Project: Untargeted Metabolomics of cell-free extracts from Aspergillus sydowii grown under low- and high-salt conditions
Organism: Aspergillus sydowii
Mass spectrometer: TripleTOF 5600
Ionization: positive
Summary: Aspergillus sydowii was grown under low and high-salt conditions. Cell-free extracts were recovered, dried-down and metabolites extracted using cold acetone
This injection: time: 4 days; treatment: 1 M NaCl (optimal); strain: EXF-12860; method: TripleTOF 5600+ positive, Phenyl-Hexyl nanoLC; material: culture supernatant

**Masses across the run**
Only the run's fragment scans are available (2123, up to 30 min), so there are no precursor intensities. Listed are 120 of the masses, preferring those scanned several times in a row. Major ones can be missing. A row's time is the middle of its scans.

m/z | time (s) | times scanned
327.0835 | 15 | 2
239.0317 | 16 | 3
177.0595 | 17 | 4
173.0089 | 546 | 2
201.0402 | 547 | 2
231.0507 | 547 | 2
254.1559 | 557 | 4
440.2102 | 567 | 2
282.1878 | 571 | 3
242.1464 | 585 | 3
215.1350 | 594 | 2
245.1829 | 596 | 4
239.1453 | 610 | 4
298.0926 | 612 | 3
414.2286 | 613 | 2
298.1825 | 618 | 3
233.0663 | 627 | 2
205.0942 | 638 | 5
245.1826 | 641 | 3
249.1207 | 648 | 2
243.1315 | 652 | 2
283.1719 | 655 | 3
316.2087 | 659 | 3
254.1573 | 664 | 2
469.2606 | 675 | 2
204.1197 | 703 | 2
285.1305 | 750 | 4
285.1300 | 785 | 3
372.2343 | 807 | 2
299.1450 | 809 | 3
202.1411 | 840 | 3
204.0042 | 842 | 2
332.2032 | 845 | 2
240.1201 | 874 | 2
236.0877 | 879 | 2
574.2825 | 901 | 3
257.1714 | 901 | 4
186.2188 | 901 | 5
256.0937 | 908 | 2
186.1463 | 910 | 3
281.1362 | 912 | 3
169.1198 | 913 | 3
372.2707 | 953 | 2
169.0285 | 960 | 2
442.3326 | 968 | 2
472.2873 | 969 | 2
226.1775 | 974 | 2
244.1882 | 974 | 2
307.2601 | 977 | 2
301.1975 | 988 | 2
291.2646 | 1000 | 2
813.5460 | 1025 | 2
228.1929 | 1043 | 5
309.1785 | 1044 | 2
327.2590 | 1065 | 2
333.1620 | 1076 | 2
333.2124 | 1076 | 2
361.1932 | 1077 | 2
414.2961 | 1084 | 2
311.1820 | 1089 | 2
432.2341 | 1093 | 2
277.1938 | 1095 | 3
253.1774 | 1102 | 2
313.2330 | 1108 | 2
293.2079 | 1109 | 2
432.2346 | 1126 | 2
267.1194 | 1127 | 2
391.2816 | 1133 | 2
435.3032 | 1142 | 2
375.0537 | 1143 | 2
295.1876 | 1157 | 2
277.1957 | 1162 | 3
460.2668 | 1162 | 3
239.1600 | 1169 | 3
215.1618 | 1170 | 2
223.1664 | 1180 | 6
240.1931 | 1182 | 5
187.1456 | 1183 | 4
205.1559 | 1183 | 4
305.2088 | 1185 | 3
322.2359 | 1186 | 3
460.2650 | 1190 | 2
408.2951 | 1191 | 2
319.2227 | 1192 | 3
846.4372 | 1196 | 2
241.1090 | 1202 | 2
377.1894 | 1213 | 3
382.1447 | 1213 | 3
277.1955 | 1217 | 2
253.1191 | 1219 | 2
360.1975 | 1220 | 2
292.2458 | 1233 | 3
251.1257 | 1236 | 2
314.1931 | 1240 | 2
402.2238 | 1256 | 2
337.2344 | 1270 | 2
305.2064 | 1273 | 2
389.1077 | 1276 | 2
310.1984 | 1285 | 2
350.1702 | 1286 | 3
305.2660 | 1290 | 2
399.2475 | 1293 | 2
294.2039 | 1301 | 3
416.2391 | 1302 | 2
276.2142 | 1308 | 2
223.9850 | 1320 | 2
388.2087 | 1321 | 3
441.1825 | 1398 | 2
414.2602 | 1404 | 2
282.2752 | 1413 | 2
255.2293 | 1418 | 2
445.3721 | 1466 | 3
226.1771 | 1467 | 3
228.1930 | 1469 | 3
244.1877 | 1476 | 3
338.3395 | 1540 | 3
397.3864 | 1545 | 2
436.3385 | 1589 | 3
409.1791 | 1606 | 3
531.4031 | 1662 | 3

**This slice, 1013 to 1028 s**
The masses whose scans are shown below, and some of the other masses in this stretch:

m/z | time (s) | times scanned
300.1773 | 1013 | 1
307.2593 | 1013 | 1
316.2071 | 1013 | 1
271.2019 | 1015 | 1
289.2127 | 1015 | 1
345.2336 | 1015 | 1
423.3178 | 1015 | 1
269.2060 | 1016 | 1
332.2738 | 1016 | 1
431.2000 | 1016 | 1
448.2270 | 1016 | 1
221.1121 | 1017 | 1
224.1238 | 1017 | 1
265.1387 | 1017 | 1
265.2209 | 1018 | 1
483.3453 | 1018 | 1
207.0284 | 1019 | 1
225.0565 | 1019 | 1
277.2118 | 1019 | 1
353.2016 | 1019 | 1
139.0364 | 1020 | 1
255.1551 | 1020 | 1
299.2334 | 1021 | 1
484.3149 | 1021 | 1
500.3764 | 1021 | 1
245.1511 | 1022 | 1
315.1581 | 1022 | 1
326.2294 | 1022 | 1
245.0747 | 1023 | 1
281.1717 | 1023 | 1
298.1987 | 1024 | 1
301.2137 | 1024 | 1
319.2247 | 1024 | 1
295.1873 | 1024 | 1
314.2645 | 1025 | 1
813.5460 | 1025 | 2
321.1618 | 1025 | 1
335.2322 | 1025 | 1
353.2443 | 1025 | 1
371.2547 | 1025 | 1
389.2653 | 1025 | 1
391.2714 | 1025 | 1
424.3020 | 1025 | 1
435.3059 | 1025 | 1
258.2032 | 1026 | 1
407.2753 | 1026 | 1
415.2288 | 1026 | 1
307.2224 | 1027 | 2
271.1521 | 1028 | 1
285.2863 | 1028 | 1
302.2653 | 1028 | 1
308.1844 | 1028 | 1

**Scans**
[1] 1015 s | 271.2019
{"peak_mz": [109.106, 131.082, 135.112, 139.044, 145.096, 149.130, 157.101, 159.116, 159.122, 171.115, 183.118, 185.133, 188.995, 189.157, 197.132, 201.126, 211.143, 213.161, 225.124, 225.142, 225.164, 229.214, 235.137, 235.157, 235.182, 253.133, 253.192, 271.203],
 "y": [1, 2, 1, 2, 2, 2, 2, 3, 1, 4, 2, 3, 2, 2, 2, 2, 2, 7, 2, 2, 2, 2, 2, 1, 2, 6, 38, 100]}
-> Best ion formula, uncertain: C19H27O+. A better scan would help confirm this.

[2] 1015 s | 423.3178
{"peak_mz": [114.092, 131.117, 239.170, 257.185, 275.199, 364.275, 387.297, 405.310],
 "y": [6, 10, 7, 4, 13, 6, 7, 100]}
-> Likely formula C24H42N2O4 ([M+H]+, ion C24H43N2O4+). Estimated probability 0.79.
Peak assignments: m/z 114.092 C6H12NO+; m/z 131.117 C6H15N2O+; m/z 257.185 C13H25N2O3+; m/z 387.297 C24H39N2O2+ loss of 2 H2O; m/z 405.310 C24H41N2O3+ loss of H2O

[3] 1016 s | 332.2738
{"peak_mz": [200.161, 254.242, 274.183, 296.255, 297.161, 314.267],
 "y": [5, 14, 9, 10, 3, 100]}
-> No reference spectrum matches. Formula: undetermined. Precursor loses H2O to 314.267, 2 H2O to 296.255.

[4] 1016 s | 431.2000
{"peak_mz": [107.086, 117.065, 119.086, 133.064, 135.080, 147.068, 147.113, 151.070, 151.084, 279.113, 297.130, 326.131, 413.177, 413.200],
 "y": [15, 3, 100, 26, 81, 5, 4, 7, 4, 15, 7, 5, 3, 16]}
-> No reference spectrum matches. Candidate ion formulas, none certain: C23H31N2O4S+, score 0.17.

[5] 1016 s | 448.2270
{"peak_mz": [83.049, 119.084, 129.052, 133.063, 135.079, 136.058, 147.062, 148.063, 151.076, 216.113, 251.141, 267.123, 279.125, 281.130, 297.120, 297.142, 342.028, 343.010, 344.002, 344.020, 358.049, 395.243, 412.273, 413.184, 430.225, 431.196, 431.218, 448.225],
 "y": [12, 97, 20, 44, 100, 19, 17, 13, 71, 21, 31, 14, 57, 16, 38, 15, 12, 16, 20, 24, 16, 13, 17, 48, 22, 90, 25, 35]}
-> Best ion formula, uncertain: C24H34NO7+. A better scan would help confirm this. Estimated probability 0.73.
Peak assignments: m/z 83.049 C5H7O+; m/z 119.084 C9H11+; m/z 133.063 C9H9O+; m/z 135.079 C9H11O+; m/z 151.076 C9H11O2+; m/z 251.141 C18H19O+; m/z 267.123 C14H19O5+; m/z 279.125 C15H19O5+; m/z 430.225 C24H32NO6+ loss of H2O

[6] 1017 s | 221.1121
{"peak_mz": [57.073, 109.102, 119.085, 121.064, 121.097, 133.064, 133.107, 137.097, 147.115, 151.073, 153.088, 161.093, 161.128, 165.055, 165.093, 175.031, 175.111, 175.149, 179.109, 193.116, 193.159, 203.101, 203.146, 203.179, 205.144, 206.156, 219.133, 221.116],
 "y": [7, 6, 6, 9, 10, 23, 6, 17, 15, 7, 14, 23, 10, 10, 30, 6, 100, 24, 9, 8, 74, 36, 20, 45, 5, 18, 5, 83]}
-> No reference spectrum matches. Formula: undetermined. Precursor loses H2O to 203.101, C2H4O2 to 161.093.

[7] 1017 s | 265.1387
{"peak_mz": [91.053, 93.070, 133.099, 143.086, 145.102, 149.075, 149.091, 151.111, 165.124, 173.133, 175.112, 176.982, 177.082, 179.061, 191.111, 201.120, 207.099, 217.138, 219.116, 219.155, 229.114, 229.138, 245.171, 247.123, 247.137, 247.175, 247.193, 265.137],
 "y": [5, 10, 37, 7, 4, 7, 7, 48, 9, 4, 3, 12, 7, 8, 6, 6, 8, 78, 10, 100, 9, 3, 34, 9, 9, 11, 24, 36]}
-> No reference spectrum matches. Formula: undetermined. Precursor loses CH4S to 217.138. Low-mass fragments fit 149.091 C5H13N2O3+.

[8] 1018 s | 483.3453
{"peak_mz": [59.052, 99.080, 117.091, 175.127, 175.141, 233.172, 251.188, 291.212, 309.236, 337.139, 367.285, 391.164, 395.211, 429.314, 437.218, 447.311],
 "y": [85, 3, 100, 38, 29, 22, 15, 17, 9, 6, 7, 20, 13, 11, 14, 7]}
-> Best ion formula, uncertain: C31H47O4+.

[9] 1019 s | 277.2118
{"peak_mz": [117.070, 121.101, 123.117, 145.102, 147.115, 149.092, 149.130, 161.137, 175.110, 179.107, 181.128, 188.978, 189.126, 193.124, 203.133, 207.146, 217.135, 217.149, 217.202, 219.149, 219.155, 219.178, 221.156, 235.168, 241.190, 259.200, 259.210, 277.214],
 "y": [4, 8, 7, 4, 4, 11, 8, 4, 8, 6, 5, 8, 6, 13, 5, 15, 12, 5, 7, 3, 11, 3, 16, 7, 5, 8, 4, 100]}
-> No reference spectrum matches. Formula: undetermined. Precursor loses H2O to 259.200, 2 H2O to 241.190.

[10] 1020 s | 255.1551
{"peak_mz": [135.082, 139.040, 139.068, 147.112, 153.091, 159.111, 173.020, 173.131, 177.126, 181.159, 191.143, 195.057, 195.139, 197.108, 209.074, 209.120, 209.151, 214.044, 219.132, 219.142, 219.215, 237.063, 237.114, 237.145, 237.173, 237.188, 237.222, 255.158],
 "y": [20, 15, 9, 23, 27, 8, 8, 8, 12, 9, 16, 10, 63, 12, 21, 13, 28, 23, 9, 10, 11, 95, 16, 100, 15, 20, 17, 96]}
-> Best ion formula, uncertain: C12H24NaO4+. A better scan would help confirm this.

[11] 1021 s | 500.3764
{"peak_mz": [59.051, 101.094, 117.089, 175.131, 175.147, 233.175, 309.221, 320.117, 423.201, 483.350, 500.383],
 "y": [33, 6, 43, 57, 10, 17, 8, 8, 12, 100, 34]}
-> Tentatively PPG (8), CC(O)COC(C)COC(C)COC(C)COC(C)COC(C)COC(C)COC(C)CO or a related isomer (C24H50O9, [M+NH4]+). Estimated probability 0.66. Class: Organooxygen compounds.
Peak assignments: m/z 59.051 C3H7O+; m/z 175.131 C9H19O3+; m/z 175.147 C13H19+; m/z 233.175 C12H25O4+; m/z 483.350 C24H51O9+ loss of NH3; m/z 500.383 C24H54NO9+ (precursor)
Chance of each structure for C24H50O9 [M+NH4]+: PPG (8), CC(O)COC(C)COC(C)COC(C)COC(C)COC(C)COC(C)COC(C)CO, p=19%; CC(O)COC(C)COC(C)COC(C)COCC(C)OCC(C)OCC(C)OCC(C)O, p=7%; OCCCOCCCOCCCOCCCOCCCOCCCOCCCOCCCO, p=6%; none of these, p=68%

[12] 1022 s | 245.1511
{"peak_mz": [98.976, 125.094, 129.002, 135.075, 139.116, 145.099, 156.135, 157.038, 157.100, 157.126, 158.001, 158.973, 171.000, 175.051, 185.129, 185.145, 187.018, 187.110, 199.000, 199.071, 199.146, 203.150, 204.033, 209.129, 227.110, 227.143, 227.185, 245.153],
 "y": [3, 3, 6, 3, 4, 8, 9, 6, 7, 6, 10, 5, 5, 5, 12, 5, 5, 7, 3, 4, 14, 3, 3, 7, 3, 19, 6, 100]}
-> Best ion formula, uncertain: C16H21O2+. A better scan would help confirm this.

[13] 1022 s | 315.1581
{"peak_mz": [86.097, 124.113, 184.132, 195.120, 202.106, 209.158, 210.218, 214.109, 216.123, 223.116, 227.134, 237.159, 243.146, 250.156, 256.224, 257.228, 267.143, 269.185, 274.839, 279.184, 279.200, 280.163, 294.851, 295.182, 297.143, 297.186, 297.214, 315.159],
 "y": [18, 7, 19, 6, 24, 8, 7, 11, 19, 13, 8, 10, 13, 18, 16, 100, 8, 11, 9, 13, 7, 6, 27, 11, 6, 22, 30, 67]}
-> Best ion formula, uncertain: C19H24ClN2+. A better scan would help confirm this. Much of the strong signal is not assigned to this ion.

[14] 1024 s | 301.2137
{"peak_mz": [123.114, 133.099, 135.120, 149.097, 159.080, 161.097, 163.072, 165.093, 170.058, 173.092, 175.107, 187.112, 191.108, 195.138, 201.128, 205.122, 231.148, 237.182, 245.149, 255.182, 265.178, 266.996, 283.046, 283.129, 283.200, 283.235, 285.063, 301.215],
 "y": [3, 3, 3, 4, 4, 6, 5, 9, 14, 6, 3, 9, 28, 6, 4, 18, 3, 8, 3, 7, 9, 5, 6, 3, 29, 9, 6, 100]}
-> Best ion formula, uncertain: C20H29O2+. A better scan would help confirm this.

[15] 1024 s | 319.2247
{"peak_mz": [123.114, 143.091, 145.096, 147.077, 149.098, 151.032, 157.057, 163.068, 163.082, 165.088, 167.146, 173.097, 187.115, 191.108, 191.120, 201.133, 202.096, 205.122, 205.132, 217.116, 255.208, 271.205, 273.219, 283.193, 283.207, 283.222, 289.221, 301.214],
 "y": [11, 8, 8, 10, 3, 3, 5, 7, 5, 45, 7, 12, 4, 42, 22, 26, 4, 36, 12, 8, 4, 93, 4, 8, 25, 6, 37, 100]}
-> Likely formula C20H30O3 ([M+H]+, ion C20H31O3+). A better scan would help confirm this. Estimated probability 0.75.
Peak assignments: m/z 173.097 C12H13O+; m/z 191.108 C12H15O2+; m/z 205.122 C13H17O2+; m/z 271.205 C19H27O+ loss of CH4O2; m/z 273.219 C19H29O+ loss of CH2O2; m/z 283.207 C20H27O+ loss of 2 H2O; m/z 301.214 C20H29O2+ loss of H2O

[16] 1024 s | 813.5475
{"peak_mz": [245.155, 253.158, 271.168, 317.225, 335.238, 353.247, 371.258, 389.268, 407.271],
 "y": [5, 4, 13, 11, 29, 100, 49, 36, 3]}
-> Ion formula C48H77O10+; adduct and structure open. Estimated probability 1.00. Class: Steroids and steroid derivatives.
Peak assignments: m/z 245.155 C16H21O2+; m/z 271.168 C18H23O2+; m/z 317.225 C24H29+; m/z 335.238 C24H31O+; m/z 353.247 C24H33O2+; m/z 371.258 C24H35O3+; m/z 389.268 C24H37O4+

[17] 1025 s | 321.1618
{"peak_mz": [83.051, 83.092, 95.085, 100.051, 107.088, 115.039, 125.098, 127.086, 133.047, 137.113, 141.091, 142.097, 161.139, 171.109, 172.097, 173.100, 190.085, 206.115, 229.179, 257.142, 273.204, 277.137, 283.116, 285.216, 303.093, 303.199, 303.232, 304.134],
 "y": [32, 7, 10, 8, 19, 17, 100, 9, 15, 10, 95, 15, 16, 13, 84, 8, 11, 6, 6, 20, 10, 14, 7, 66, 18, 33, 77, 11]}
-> Best ion formula, uncertain: C13H25N2O7+. This ion alone may not settle the call. Estimated probability 0.73.
Peak assignments: m/z 83.051 C5H7O+; m/z 95.085 C7H11+; m/z 115.039 C5H7O3+; m/z 125.098 C8H13O+; m/z 127.086 C6H11N2O+; m/z 141.091 C8H13O2+; m/z 172.097 C8H14NO3+; m/z 190.085 C11H12NO2+; m/z 277.137 C11H21N2O6+ loss of C2H4O

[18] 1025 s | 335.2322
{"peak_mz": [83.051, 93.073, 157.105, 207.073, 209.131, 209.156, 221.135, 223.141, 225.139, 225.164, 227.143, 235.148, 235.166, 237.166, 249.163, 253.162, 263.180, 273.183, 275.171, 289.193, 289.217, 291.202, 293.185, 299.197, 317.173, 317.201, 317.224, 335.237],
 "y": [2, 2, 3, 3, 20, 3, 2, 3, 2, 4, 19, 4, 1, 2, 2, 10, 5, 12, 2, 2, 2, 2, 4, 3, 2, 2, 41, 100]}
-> Best ion formula, uncertain: C24H31O+. Possibly formed in the source. Estimated probability 0.82.
Peak assignments: m/z 209.131 C16H17+; m/z 221.135 C17H17+; m/z 225.164 C17H21+; m/z 227.143 C16H19O+; m/z 235.148 C18H19+; m/z 237.166 C18H21+ loss of C6H10O; m/z 249.163 C19H21+ loss of C5H10O; m/z 263.180 C20H23+ loss of C4H8O; m/z 317.224 C24H29+ loss of H2O; m/z 335.237 C24H31O+ (precursor)

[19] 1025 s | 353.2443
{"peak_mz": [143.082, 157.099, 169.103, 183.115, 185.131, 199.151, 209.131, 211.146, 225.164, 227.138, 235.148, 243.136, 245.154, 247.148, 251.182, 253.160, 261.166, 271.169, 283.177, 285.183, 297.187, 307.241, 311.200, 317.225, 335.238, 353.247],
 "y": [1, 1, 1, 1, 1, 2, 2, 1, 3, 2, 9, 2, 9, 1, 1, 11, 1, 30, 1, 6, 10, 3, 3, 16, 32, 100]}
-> Ion formula C24H33O2+; adduct and structure open. Estimated probability 0.99. Class: Steroids and steroid derivatives.
Peak assignments: m/z 209.131 C16H17+; m/z 225.164 C17H21+; m/z 235.148 C18H19+; m/z 243.136 C16H19O2+; m/z 245.154 C16H21O2+; m/z 253.160 C18H21O+; m/z 271.169 C18H23O2+ loss of C6H10; m/z 285.183 C19H25O2+ loss of C5H8; m/z 297.187 C20H25O2+ loss of C4H8; m/z 307.241 C23H31+ loss of CH2O2; m/z 311.200 C21H27O2+ loss of C3H6; m/z 317.225 C24H29+ loss of 2 H2O; m/z 335.238 C24H31O+ loss of H2O; m/z 353.247 C24H33O2+ (precursor)

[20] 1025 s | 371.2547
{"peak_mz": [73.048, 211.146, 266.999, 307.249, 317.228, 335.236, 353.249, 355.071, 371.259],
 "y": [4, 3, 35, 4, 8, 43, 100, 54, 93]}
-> [M+H-2H2O]+ of C24H38O5; probably 7-Ketodeoxycholic acid, CC(CCC(=O)O)C1CCC2C3C(=O)CC4CC(O)CCC4(C)C3CC(O)C12C or a near isomer. Estimated probability 0.73. Class: Steroids and steroid derivatives.
Peak assignments: m/z 317.228 C24H29+ loss of 3 H2O; m/z 335.236 C24H31O+ loss of 2 H2O; m/z 353.249 C24H33O2+ loss of H2O; m/z 371.259 C24H35O3+ (precursor)
Chance of each structure for C24H38O5 [M+H-2H2O]+: 7-Ketodeoxycholic acid, CC(CCC(=O)O)C1CCC2C3C(=O)CC4CC(O)CCC4(C)C3CC(O)C12C, p=30%; none of these, p=70%

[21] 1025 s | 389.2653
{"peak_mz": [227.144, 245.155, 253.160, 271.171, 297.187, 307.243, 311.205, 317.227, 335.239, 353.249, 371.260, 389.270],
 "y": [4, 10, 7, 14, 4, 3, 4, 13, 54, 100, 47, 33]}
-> Elutes with scan 20, and the two masses fit one molecule, C24H38O5, as [M+H-2H2O]+ there and [M+H-H2O]+ here. That would make the ion C24H37O4+.
Peak assignments: m/z 245.155 C16H21O2+; m/z 271.171 C18H23O2+; m/z 317.227 C24H29+; m/z 335.239 C24H31O+ loss of 3 H2O; m/z 353.249 C24H33O2+ loss of 2 H2O; m/z 371.260 C24H35O3+ loss of H2O; m/z 389.270 C24H37O4+ (precursor)

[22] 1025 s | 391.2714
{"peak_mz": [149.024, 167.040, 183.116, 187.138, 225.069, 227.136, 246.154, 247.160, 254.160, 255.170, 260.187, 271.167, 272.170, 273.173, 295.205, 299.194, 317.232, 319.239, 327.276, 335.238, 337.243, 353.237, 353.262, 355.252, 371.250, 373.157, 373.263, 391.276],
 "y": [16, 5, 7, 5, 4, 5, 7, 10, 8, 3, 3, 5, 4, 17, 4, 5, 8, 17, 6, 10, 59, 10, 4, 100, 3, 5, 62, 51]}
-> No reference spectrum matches. Candidate ion formulas, none certain: C21H35N4O3+, score 0.13. Precursor loses H2O to 373.263, 2 H2O to 355.252, 3 H2O to 337.243.

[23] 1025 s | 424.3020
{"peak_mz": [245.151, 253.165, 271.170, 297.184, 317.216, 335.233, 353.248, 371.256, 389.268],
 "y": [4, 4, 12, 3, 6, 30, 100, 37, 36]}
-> Appears at about the same time as scan 20, and the two masses fit one molecule, C24H38O5, as [M+H-2H2O]+ there and [M+NH4]+ here. So this ion is probably C24H42NO5+.
Peak assignments: m/z 353.248 C24H33O2+; m/z 371.256 C24H35O3+ loss of 2 H2O + NH3; m/z 389.268 C24H37O4+ loss of H2O + NH3

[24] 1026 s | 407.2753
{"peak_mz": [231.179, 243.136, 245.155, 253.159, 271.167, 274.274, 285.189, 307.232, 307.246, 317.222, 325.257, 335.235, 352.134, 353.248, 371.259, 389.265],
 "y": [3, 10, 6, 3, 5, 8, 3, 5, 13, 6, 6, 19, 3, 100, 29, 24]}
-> Elutes with scan 20, and the two masses fit one molecule, C24H38O5, as [M+H-2H2O]+ there and [M+H]+ here. Going by this scan only: Tentatively 3-alpha-7-beta-12-keto, CC(CCC(=O)O)C1CCC2C3C(O)CC4CC(O)CCC4(C)C3CC(=O)C12C (C24H38O5, [M+H]+). Estimated probability 0.54. Class: Steroids and steroid derivatives.
Peak assignments: m/z 245.155 C16H21O2+; m/z 307.246 C16H35O5+; m/z 335.235 C24H31O+; m/z 353.248 C24H33O2+ loss of 3 H2O; m/z 371.259 C24H35O3+ loss of 2 H2O; m/z 389.265 C24H37O4+ loss of H2O
Chance of each structure for C24H38O5 [M+H]+: 3-alpha-7-beta-12-keto, CC(CCC(=O)O)C1CCC2C3C(O)CC4CC(O)CCC4(C)C3CC(=O)C12C, p=54%; 3alpha,12beta-Dihydroxy-11-oxo-5beta-cholan-24-oic Acid, CC(CCC(=O)O)C1CCC2C3CCC4CC(O)CCC4(C)C3C(=O)C(O)C12C, p=5%; CC(CCC(=O)O)C1CC(=O)C2C3CCC4CC(O)CCC4(C)C3CC(O)C12C, p=4%; none of these, p=37%

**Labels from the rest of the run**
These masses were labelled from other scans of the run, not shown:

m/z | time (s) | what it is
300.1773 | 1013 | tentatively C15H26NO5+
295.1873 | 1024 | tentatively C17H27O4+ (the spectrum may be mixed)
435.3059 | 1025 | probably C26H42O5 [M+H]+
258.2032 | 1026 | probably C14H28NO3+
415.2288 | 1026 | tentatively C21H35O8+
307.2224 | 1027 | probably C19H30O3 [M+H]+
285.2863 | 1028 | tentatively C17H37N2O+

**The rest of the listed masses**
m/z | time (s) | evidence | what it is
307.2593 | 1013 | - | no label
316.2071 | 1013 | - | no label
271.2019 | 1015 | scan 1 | tentatively C19H27O+
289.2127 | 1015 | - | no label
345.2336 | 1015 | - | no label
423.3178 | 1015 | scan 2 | probably C24H42N2O4 [M+H]+
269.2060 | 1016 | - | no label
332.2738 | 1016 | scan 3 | no label
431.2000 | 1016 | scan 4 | no label
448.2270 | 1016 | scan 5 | tentatively C24H34NO7+
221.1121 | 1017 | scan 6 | no label
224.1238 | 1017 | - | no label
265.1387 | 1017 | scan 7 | no label
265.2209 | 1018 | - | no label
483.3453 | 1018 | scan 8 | tentatively C31H47O4+
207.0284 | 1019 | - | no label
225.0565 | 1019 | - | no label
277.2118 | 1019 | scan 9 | no label
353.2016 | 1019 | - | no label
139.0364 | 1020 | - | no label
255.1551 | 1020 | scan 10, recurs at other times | tentatively C12H24NaO4+ (perhaps background, or a peak's tail)
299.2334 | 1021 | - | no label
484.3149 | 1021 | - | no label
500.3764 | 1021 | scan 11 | tentatively PPG (8) or an isomer, C24H50O9 [M+NH4]+, usually a lab contaminant
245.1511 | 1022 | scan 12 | tentatively C16H21O2+
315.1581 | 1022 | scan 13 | tentatively C19H24ClN2+ (the spectrum may be mixed)
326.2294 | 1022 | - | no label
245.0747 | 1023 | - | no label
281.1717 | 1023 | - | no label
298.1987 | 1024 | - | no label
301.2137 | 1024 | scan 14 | tentatively C20H29O2+
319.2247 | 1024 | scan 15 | probably C20H30O3 [M+H]+
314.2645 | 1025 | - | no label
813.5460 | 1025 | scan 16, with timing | probably [2M+H]+ of the molecule that gives 371.2547 (likely 7-Ketodeoxycholic acid or an isomer)
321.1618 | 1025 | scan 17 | tentatively C13H25N2O7+
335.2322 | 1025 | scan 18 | tentatively C24H31O+
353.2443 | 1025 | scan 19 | C24H33O2+
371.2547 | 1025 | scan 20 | likely 7-Ketodeoxycholic acid or an isomer, C24H38O5 [M+H-2H2O]+
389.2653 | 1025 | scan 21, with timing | probably [M+H-H2O]+ of the molecule that gives 371.2547 (likely 7-Ketodeoxycholic acid or an isomer)
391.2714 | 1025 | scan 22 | no label
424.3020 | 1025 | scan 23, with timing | probably [M+NH4]+ of the molecule that gives 371.2547 (likely 7-Ketodeoxycholic acid or an isomer)
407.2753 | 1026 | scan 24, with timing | tentatively 3-alpha-7-beta-12-keto, C24H38O5 [M+H]+, though it may just be [M+H]+ of the molecule that gives 371.2547 (likely 7-Ketodeoxycholic acid or an isomer)
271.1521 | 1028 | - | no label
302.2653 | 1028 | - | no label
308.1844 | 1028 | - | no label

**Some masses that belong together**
- At 1025 s, 4 masses probably come from one molecule, likely 7-Ketodeoxycholic acid or an isomer (C24H38O5): 371.2547 [M+H-2H2O]+, 424.3020 [M+NH4]+, 389.2653 [M+H-H2O]+ and 813.5460 [2M+H]+.